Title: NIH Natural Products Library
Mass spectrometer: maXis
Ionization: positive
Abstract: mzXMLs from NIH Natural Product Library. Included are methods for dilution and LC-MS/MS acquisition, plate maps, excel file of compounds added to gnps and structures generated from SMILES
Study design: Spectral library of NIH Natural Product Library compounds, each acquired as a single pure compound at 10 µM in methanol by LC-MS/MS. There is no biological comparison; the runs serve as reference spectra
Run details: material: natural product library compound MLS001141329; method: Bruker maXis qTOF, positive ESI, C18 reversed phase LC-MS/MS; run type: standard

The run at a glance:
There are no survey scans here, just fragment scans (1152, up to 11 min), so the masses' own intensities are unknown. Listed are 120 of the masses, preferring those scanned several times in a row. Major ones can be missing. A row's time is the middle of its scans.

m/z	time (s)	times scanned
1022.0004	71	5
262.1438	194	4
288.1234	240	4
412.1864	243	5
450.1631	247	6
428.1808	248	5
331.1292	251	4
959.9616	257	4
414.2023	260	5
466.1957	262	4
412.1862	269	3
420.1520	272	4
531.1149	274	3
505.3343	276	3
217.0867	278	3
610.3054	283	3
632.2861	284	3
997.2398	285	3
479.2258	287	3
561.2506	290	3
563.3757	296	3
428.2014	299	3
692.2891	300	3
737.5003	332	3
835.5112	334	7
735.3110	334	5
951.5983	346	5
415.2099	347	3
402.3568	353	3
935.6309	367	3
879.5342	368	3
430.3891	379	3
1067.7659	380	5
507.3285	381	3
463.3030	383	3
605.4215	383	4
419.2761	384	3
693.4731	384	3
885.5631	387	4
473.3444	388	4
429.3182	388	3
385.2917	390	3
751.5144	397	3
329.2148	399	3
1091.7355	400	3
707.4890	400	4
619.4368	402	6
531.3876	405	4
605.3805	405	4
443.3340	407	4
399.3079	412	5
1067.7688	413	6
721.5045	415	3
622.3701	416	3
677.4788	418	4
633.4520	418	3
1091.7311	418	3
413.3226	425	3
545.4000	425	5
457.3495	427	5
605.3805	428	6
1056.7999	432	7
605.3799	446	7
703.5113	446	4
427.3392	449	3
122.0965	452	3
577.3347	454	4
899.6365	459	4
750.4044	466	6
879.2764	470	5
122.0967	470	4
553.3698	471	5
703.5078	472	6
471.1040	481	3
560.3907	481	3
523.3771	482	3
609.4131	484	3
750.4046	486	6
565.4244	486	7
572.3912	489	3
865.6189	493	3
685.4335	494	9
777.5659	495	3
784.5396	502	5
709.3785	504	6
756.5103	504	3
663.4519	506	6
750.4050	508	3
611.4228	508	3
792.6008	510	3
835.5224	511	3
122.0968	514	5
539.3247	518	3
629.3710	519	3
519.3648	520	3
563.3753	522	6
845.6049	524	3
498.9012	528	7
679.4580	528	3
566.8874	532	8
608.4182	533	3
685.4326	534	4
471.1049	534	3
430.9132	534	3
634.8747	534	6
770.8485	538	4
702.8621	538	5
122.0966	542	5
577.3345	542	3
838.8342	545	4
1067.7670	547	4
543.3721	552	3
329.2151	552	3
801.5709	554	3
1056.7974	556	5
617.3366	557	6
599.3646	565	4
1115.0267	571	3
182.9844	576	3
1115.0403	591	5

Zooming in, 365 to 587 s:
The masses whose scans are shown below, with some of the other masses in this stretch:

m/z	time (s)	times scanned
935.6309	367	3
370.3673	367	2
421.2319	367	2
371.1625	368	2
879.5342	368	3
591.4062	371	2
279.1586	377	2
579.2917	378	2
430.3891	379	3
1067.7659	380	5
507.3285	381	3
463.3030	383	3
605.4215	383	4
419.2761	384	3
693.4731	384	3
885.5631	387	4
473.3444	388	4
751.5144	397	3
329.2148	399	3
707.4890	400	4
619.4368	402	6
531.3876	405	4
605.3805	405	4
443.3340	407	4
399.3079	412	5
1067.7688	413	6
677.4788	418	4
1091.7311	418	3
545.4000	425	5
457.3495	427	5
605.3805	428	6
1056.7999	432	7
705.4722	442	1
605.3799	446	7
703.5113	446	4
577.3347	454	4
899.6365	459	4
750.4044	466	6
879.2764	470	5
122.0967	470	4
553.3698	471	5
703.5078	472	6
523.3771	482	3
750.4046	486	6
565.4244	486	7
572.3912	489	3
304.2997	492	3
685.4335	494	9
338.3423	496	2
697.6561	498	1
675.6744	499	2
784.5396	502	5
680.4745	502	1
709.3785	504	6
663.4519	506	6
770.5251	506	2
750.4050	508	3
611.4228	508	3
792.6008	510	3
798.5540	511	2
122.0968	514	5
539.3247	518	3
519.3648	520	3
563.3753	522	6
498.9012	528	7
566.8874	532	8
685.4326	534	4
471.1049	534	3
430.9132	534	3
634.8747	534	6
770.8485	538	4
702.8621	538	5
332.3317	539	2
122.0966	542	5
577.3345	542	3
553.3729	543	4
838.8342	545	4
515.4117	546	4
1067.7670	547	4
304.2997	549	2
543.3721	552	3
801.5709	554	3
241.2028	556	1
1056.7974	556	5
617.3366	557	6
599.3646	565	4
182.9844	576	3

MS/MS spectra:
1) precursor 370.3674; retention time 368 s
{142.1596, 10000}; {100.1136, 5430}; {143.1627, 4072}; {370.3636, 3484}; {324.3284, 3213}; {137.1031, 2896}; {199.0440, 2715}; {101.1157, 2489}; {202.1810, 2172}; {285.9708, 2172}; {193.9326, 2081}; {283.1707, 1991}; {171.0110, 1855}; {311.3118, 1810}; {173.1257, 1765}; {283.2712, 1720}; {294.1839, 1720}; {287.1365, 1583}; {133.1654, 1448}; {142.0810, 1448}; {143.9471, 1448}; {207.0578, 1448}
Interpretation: Ion formula probably C23H48NO2+. Much of the strong signal is not assigned to this ion.

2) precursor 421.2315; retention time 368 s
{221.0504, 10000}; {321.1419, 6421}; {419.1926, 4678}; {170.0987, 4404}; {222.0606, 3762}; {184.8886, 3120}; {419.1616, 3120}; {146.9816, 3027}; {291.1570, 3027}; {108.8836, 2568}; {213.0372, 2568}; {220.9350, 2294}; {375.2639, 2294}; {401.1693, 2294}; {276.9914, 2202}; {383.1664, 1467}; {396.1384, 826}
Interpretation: Composition C18H39NaO7P+; not identified further.

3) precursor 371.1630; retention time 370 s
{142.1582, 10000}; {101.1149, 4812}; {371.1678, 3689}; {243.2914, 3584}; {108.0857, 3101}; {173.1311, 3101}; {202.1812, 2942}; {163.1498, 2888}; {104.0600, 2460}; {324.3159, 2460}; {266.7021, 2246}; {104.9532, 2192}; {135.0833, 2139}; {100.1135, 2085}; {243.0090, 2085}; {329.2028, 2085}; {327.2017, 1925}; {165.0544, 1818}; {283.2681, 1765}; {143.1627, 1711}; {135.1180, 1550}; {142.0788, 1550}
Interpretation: By mass alone: 163.1498 C12H19+, 142.1582 C9H20N+, 135.1180 C10H15+, 100.1135 C6H14N+.

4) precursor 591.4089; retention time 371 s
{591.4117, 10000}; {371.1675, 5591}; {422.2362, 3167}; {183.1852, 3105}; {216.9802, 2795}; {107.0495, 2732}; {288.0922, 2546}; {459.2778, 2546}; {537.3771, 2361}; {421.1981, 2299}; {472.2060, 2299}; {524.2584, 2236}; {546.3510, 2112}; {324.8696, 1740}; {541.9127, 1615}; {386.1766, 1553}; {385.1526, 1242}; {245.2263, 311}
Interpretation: Mass differences fit C2H7N to 546.3510, 3 H2O to 537.3771.

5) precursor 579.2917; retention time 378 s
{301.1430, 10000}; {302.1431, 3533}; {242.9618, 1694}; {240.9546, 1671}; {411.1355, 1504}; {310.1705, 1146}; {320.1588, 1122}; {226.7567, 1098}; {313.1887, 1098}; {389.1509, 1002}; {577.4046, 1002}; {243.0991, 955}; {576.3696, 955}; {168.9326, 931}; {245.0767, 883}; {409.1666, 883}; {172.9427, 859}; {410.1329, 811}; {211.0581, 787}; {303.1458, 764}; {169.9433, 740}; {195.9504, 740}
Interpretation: Ion formula probably C32H44NaO8+. A better scan would help confirm this.
Peaks:
m/z 211.0581 C8H12NaO5+
m/z 243.0991 C13H16NaO3+
m/z 245.0767 C12H14NaO4+
m/z 313.1887 C13H29O8+

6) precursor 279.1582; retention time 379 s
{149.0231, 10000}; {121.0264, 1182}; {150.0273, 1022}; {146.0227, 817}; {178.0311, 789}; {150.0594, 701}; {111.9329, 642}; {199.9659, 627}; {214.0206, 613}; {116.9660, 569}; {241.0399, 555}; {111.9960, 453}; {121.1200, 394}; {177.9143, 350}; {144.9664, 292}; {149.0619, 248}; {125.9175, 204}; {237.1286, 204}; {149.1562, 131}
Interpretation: C16H23O4+; most likely C16H22O4 as [M+H]+. No structure assigned. Class: Benzene and substituted derivatives.
Peaks:
m/z 149.0231 C8H5O3+ (loss of C8H18O)

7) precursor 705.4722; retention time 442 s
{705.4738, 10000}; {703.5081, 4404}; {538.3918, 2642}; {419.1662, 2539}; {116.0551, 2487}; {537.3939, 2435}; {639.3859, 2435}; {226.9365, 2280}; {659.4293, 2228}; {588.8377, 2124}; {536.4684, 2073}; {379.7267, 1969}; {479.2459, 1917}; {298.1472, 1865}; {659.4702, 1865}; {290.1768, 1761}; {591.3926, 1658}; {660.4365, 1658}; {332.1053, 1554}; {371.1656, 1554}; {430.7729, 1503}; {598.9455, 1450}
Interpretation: Mass differences fit CH2O2 to 659.4702, C2H6O to 659.4293.

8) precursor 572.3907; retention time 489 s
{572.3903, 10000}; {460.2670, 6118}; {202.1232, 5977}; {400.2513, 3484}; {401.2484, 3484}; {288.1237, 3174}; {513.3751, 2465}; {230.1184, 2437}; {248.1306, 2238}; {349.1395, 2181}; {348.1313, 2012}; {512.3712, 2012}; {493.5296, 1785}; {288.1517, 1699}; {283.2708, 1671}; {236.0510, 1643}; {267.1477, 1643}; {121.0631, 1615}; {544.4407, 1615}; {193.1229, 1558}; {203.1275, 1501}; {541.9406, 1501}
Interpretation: Mass differences fit C2H4O2 to 512.3712.

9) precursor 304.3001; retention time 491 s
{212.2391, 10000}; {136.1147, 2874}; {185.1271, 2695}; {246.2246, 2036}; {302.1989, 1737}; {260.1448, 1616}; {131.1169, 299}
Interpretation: Composition C21H38N+; not identified further. Class: Benzene and substituted derivatives.
Peaks:
m/z 212.2391 C14H30N+ (loss of C7H8)
m/z 246.2246 C17H28N+ (loss of C4H10)

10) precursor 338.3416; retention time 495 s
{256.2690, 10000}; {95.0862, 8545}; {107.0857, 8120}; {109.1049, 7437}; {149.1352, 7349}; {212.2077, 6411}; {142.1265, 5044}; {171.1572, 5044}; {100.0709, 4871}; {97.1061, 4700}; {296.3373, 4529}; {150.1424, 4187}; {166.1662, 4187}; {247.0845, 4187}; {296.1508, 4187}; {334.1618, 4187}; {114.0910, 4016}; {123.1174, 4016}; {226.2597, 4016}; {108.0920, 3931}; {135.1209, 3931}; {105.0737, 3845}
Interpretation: Ion formula probably C22H44NO+. Much of the strong signal is not assigned to this ion.

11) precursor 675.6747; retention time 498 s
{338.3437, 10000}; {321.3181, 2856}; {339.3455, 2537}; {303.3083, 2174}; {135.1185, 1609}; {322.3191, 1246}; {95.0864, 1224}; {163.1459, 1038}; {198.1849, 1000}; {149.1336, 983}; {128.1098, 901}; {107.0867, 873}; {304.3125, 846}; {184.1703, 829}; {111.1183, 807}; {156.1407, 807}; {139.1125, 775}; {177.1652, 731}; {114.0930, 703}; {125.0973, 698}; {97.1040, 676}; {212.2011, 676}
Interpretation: Composition C44H87N2O2+; not identified further. Class: Fatty Acyls.
Peaks:
m/z 95.0864 C7H11+
m/z 107.0867 C8H11+
m/z 111.1183 C8H15+
m/z 114.0930 C6H12NO+
m/z 125.0973 C8H13O+
m/z 135.1185 C10H15+
m/z 139.1125 C9H15O+
m/z 149.1336 C11H17+
m/z 163.1459 C7H19N2O2+
m/z 177.1652 C13H21+
m/z 184.1703 C11H22NO+
m/z 198.1849 C12H24NO+
m/z 212.2011 C13H26NO+
m/z 303.3083 C22H39+
m/z 321.3181 C22H41O+
m/z 338.3437 C22H44NO+

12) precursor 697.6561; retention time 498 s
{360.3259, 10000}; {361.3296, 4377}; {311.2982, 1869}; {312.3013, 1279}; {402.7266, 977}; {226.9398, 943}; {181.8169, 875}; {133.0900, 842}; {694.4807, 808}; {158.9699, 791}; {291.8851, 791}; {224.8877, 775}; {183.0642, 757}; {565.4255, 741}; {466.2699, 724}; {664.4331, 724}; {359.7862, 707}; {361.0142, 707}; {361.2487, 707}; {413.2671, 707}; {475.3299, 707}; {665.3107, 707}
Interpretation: Composition C44H86N2NaO2+; not identified further. This ion alone may not settle the call.
Peaks:
m/z 311.2982 C20H39O2+

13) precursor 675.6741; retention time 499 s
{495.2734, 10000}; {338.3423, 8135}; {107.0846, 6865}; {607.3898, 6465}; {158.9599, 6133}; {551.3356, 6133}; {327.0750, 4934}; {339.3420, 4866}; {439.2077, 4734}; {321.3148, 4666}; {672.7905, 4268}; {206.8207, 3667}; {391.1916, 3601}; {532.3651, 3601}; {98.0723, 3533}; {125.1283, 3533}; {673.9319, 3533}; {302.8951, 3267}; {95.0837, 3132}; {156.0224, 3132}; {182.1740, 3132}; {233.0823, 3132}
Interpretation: Ion formula probably C44H87N2O2+. A better scan would help confirm this. Much of the strong signal is not assigned to this ion.

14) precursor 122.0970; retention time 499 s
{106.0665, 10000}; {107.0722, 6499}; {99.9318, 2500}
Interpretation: C8H12N+; most likely C8H11N as [M+H]+. No structure assigned.
Peaks:
m/z 106.0665 C7H8N+ (loss of CH4)
Possible structures for C8H11N [M+H]+ (probability):
N,N-Dimethylaniline, CN(C)c1ccccc1, p=0.48
2,4,6-Trimethylpyridine, Cc1cc(C)nc(C)c1, p=0.11
2-Ethyl-5-methylpyridine, CCc1ccc(C)cn1, p=0.03
not listed, p=0.38

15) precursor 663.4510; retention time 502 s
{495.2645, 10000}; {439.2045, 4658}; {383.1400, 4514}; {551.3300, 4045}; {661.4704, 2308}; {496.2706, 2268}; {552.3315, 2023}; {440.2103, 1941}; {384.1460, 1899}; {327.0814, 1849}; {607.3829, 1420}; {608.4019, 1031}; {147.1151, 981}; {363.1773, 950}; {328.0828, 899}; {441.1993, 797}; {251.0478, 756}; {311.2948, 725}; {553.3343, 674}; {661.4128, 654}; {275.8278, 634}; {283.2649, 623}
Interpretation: Composition C42H64O4P+; not identified further. Class: Organic phosphoric acids and derivatives.
Peaks:
m/z 383.1400 C22H24O4P+
m/z 439.2045 C26H32O4P+
m/z 495.2645 C30H40O4P+ (loss of C12H24)
m/z 551.3300 C34H48O4P+ (loss of C8H16)

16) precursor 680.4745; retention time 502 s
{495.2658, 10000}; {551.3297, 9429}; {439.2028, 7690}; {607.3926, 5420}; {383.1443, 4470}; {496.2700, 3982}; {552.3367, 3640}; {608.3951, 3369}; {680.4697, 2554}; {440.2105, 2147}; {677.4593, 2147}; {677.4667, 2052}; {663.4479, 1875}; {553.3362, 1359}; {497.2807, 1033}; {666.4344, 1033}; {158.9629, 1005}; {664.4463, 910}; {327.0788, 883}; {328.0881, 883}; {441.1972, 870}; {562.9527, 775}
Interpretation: Composition C42H67NO4P+; not identified further. Class: Organic phosphoric acids and derivatives.
Peaks:
m/z 383.1443 C22H24O4P+
m/z 439.2028 C26H32O4P+
m/z 495.2658 C30H40O4P+ (loss of C12H27N)
m/z 497.2807 C30H42O4P+ (loss of C12H25N)
m/z 551.3297 C34H48O4P+ (loss of C8H19N)
m/z 607.3926 C38H56O4P+ (loss of C4H11N)
m/z 608.3951 C37H55NO4P+ (loss of C5H12)
m/z 663.4479 C42H64O4P+ (loss of NH3)
m/z 664.4463 C41H63NO4P+ (loss of CH4)

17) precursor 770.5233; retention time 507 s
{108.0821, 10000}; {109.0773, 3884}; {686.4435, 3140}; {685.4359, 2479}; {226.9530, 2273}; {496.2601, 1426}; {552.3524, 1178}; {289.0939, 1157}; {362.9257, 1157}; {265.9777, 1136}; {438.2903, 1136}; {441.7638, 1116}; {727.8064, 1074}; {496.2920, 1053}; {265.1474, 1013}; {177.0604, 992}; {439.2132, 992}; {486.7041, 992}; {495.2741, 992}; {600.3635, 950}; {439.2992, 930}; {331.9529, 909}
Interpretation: By mass alone: 109.0773 C6H9N2+, 108.0821 C7H10N+.

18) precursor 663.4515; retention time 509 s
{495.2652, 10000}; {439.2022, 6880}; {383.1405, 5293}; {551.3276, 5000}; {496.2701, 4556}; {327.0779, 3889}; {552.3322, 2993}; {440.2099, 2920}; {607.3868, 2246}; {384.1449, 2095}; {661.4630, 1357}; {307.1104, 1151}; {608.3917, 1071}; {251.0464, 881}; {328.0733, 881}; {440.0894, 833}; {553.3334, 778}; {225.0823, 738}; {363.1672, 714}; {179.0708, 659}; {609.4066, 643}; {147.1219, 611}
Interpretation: C42H63O4P, [M+H]+: Tris(2,4-di-tert-butylphenyl)phosphate or an isomer (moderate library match). CC(C)(C)c1ccc(OP(=O)(Oc2ccc(C(C)(C)C)cc2C(C)(C)C)Oc2ccc(C(C)(C)C)cc2C(C)(C)C)c(C(C)(C)C)c1. Belongs to Organic acids and derivatives / Organic phosphoric acids and derivatives.
Peaks:
m/z 383.1405 C22H24O4P+
m/z 439.2022 C26H32O4P+
m/z 495.2652 C30H40O4P+ (loss of C12H24)
m/z 551.3276 C34H48O4P+ (loss of C8H16)
m/z 607.3868 C38H56O4P+ (loss of C4H8)

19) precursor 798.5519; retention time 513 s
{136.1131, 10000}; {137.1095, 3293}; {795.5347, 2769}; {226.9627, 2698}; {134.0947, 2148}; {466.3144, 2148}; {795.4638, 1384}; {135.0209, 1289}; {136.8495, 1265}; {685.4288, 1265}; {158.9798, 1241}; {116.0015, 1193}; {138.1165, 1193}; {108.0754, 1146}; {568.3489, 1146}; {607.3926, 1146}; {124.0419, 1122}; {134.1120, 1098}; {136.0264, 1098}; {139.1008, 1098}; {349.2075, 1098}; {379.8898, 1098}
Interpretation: By mass alone: 137.1095 C8H13N2+, 136.1131 C9H14N+.

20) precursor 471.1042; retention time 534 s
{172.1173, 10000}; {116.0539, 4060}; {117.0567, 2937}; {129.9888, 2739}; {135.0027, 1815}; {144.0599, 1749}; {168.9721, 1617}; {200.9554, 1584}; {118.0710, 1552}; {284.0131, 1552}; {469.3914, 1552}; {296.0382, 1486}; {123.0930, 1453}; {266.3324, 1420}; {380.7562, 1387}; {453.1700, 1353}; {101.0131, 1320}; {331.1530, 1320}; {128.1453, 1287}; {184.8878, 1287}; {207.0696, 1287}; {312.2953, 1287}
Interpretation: Candidate ion formulas, none certain: C19H23N2O10S+ 0.10. By mass alone: 128.1453 C8H18N+, 123.0930 C7H11N2+.

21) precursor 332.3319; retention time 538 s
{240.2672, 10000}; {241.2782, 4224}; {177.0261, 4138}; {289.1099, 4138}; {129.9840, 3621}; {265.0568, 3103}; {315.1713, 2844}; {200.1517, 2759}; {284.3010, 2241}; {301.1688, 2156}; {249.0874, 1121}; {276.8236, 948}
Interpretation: [M]+ of C23H42N; probably Benzyl-dimethyl-tetradecylammonium, CCCCCCCCCCCCCC[N+](C)(C)Cc1ccccc1 or a near isomer. Much of the strong signal is not assigned to this ion.

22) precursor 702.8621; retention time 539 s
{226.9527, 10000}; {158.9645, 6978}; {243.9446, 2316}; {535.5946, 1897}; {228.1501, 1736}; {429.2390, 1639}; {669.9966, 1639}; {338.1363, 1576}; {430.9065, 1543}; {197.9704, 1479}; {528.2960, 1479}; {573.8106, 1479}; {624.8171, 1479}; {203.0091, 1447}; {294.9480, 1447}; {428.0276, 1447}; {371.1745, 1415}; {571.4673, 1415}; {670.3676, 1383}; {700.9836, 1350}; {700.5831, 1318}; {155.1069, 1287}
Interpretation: Mass differences fit C6H6 to 624.8171.

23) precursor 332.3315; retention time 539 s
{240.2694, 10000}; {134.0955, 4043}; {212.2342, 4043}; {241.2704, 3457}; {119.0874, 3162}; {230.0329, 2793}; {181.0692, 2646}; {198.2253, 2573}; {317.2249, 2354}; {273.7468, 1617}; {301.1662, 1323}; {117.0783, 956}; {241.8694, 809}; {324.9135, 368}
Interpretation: [M]+ of C23H42N; probably Benzyl-dimethyl-tetradecylammonium, CCCCCCCCCCCCCC[N+](C)(C)Cc1ccccc1 or a near isomer.

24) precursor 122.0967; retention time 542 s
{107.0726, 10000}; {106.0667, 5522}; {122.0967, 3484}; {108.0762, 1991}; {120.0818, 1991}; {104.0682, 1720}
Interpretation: [M+H]+ of C8H11N; best candidate, uncertain: N,N-Dimethylaniline, CN(C)c1ccccc1. Class: Pyridines and derivatives.
Peaks:
m/z 106.0667 C7H8N+ (loss of CH4)
m/z 122.0967 C8H12N+ precursor
Possible structures for C8H11N [M+H]+ (probability):
N,N-Dimethylaniline, CN(C)c1ccccc1, p=0.59
2,4,6-Trimethylpyridine, Cc1cc(C)nc(C)c1, p=0.05
not listed, p=0.36

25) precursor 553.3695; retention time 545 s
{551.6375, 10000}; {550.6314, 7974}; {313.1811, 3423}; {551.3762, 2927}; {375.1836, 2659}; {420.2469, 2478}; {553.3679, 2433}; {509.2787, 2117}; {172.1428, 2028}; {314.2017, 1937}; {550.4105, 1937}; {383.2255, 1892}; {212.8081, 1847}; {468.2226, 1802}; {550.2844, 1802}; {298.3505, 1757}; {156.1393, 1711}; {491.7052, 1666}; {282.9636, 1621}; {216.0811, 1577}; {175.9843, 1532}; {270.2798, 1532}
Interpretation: Ion formula probably C30H58KO4S+. This ion alone may not settle the call. Much of the strong signal is not assigned to this ion.

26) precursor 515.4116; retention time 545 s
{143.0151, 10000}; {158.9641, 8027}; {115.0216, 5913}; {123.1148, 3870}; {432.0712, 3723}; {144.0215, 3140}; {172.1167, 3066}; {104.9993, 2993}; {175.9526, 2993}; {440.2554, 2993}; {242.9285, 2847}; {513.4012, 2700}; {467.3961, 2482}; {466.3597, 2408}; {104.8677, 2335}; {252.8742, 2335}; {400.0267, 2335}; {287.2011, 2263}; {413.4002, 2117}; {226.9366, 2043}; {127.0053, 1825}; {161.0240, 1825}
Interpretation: Ion formula probably C30H59O4S+.

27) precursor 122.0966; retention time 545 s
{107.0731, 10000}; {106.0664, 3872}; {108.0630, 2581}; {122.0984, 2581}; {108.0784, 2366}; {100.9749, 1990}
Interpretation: [M+H]+ of C8H11N; best candidate, uncertain: N,N-Dimethylaniline, CN(C)c1ccccc1. Class: Pyridines and derivatives.
Peaks:
m/z 106.0664 C7H8N+ (loss of CH4)
m/z 122.0984 C8H12N+ precursor
Possible structures for C8H11N [M+H]+ (probability):
N,N-Dimethylaniline, CN(C)c1ccccc1, p=0.56
2,4,6-Trimethylpyridine, Cc1cc(C)nc(C)c1, p=0.05
not listed, p=0.39

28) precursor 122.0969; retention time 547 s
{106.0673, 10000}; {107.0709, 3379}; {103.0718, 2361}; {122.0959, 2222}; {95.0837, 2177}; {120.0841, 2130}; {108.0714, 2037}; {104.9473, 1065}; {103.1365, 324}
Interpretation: Composition C8H12N+; not identified further. A better scan would help confirm this.

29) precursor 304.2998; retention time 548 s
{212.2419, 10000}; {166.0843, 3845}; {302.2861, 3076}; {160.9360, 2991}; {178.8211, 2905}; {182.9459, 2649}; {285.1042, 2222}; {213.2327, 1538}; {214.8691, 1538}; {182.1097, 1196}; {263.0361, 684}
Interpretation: Ion formula probably C21H38N+. Much of the strong signal is not assigned to this ion.

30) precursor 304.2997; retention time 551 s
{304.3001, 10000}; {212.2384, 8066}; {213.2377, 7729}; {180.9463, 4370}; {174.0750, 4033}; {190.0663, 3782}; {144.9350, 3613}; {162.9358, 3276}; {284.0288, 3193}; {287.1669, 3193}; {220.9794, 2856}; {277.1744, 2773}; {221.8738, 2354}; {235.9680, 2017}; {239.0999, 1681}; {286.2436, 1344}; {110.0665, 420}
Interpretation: [M]+ of C21H38N; a weak lead is Benzododecinium, CCCCCCCCCCCC[N+](C)(C)Cc1ccccc1 or something close to it. Much of the strong signal is not assigned to this ion.

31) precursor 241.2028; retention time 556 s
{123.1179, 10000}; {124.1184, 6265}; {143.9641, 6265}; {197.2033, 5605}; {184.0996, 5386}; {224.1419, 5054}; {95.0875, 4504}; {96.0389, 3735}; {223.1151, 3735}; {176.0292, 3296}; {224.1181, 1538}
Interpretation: By mass alone: 95.0875 C7H11+.

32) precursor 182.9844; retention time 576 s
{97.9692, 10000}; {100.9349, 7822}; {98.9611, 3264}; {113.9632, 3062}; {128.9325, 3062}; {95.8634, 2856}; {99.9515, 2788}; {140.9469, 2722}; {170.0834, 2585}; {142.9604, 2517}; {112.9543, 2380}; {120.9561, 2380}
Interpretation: Reads as inorganic or metal-containing ion. A better scan would help confirm this.

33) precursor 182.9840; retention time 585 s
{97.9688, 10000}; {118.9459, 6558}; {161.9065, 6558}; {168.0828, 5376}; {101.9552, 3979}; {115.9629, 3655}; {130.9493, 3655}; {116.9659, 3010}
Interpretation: Reads as inorganic or metal-containing ion. A better scan would help confirm this.

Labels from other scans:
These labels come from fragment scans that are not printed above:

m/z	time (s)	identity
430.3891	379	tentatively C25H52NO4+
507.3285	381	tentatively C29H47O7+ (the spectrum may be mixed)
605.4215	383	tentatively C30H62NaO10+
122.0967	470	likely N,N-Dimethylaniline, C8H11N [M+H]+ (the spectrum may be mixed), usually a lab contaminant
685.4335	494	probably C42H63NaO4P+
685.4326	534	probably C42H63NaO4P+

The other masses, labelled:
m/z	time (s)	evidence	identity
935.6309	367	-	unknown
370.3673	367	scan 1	tentatively C23H48NO2+ (the spectrum may be mixed)
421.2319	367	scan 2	probably C18H39NaO7P+
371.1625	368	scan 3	unknown
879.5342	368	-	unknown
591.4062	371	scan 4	unknown
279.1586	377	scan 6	probably C16H22O4 [M+H]+
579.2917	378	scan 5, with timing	probably [2M+Na]+ of the molecule that gives 279.1586 (C16H22O4)
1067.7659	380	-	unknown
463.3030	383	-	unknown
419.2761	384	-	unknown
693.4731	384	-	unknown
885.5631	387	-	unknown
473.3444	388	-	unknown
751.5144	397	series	likely an ethoxylated polymer, one of a series 44.026 Da apart in neutral mass
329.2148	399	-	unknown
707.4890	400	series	likely an ethoxylated polymer, one of a series 44.026 Da apart in neutral mass
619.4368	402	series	likely an ethoxylated polymer, one of a series 44.026 Da apart in neutral mass
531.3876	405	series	likely an ethoxylated polymer, one of a series 44.026 Da apart in neutral mass
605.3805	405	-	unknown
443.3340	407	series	likely an ethoxylated polymer, one of a series 44.026 Da apart in neutral mass
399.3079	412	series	likely an ethoxylated polymer, one of a series 44.026 Da apart in neutral mass
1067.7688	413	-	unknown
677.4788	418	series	likely an ethoxylated polymer, one of a series 44.026 Da apart in neutral mass
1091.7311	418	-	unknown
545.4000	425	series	likely an ethoxylated polymer, one of a series 44.026 Da apart in neutral mass
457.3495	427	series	likely an ethoxylated polymer, one of a series 44.026 Da apart in neutral mass
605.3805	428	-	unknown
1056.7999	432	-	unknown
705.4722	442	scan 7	unknown
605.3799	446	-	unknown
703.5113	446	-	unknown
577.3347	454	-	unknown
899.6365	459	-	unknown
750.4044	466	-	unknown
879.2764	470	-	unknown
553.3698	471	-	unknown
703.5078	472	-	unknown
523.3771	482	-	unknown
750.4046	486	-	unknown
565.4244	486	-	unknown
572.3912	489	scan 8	unknown
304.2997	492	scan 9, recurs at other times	C21H38N+ (perhaps background, or a peak's tail)
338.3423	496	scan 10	tentatively C22H44NO+ (the spectrum may be mixed)
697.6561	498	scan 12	probably C44H86N2NaO2+
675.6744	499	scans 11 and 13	C44H87N2O2+
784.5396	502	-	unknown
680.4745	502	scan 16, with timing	probably [M+NH4]+ of the molecule that gives 663.4519 (tentatively Tris(2,4-di-tert-butylphenyl)phosphate or an isomer), usually a lab contaminant
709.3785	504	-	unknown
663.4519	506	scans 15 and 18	tentatively Tris(2,4-di-tert-butylphenyl)phosphate or an isomer, C42H63O4P [M+H]+, usually a lab contaminant
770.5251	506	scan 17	unknown
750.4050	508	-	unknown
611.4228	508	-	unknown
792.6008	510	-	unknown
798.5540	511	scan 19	unknown
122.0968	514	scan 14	probably C8H11N [M+H]+
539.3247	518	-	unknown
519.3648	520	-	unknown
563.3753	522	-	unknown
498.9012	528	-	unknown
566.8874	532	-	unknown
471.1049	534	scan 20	unknown
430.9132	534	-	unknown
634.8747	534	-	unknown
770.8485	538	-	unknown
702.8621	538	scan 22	unknown
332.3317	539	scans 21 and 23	likely Benzyl-dimethyl-tetradecylammonium or an isomer, C23H42N [M]+ (the spectrum may be mixed), usually a lab contaminant
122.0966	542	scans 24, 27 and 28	tentatively N,N-Dimethylaniline, C8H11N [M+H]+, usually a lab contaminant
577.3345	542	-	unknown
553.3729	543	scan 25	tentatively C30H58KO4S+ (the spectrum may be mixed)
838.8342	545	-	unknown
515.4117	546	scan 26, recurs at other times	tentatively C30H59O4S+ (perhaps background, or a peak's tail)
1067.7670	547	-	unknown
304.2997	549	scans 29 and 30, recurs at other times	tentatively Benzododecinium or an isomer, C21H38N [M]+ (the spectrum may be mixed), usually a lab contaminant (perhaps background, or a peak's tail)
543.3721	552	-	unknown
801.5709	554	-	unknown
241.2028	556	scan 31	unknown
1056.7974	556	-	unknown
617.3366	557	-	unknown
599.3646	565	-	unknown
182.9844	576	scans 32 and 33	probably an inorganic or metal-containing ion

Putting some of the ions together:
- At 377 s, 2 masses probably come from one molecule, C16H22O4: 279.1586 [M+H]+ and 579.2917 [2M+Na]+.
- At 506 s, 2 masses probably come from one molecule, tentatively Tris(2,4-di-tert-butylphenyl)phosphate or an isomer (C42H63O4P), usually a lab contaminant: 663.4519 [M+H]+ and 680.4745 [M+NH4]+.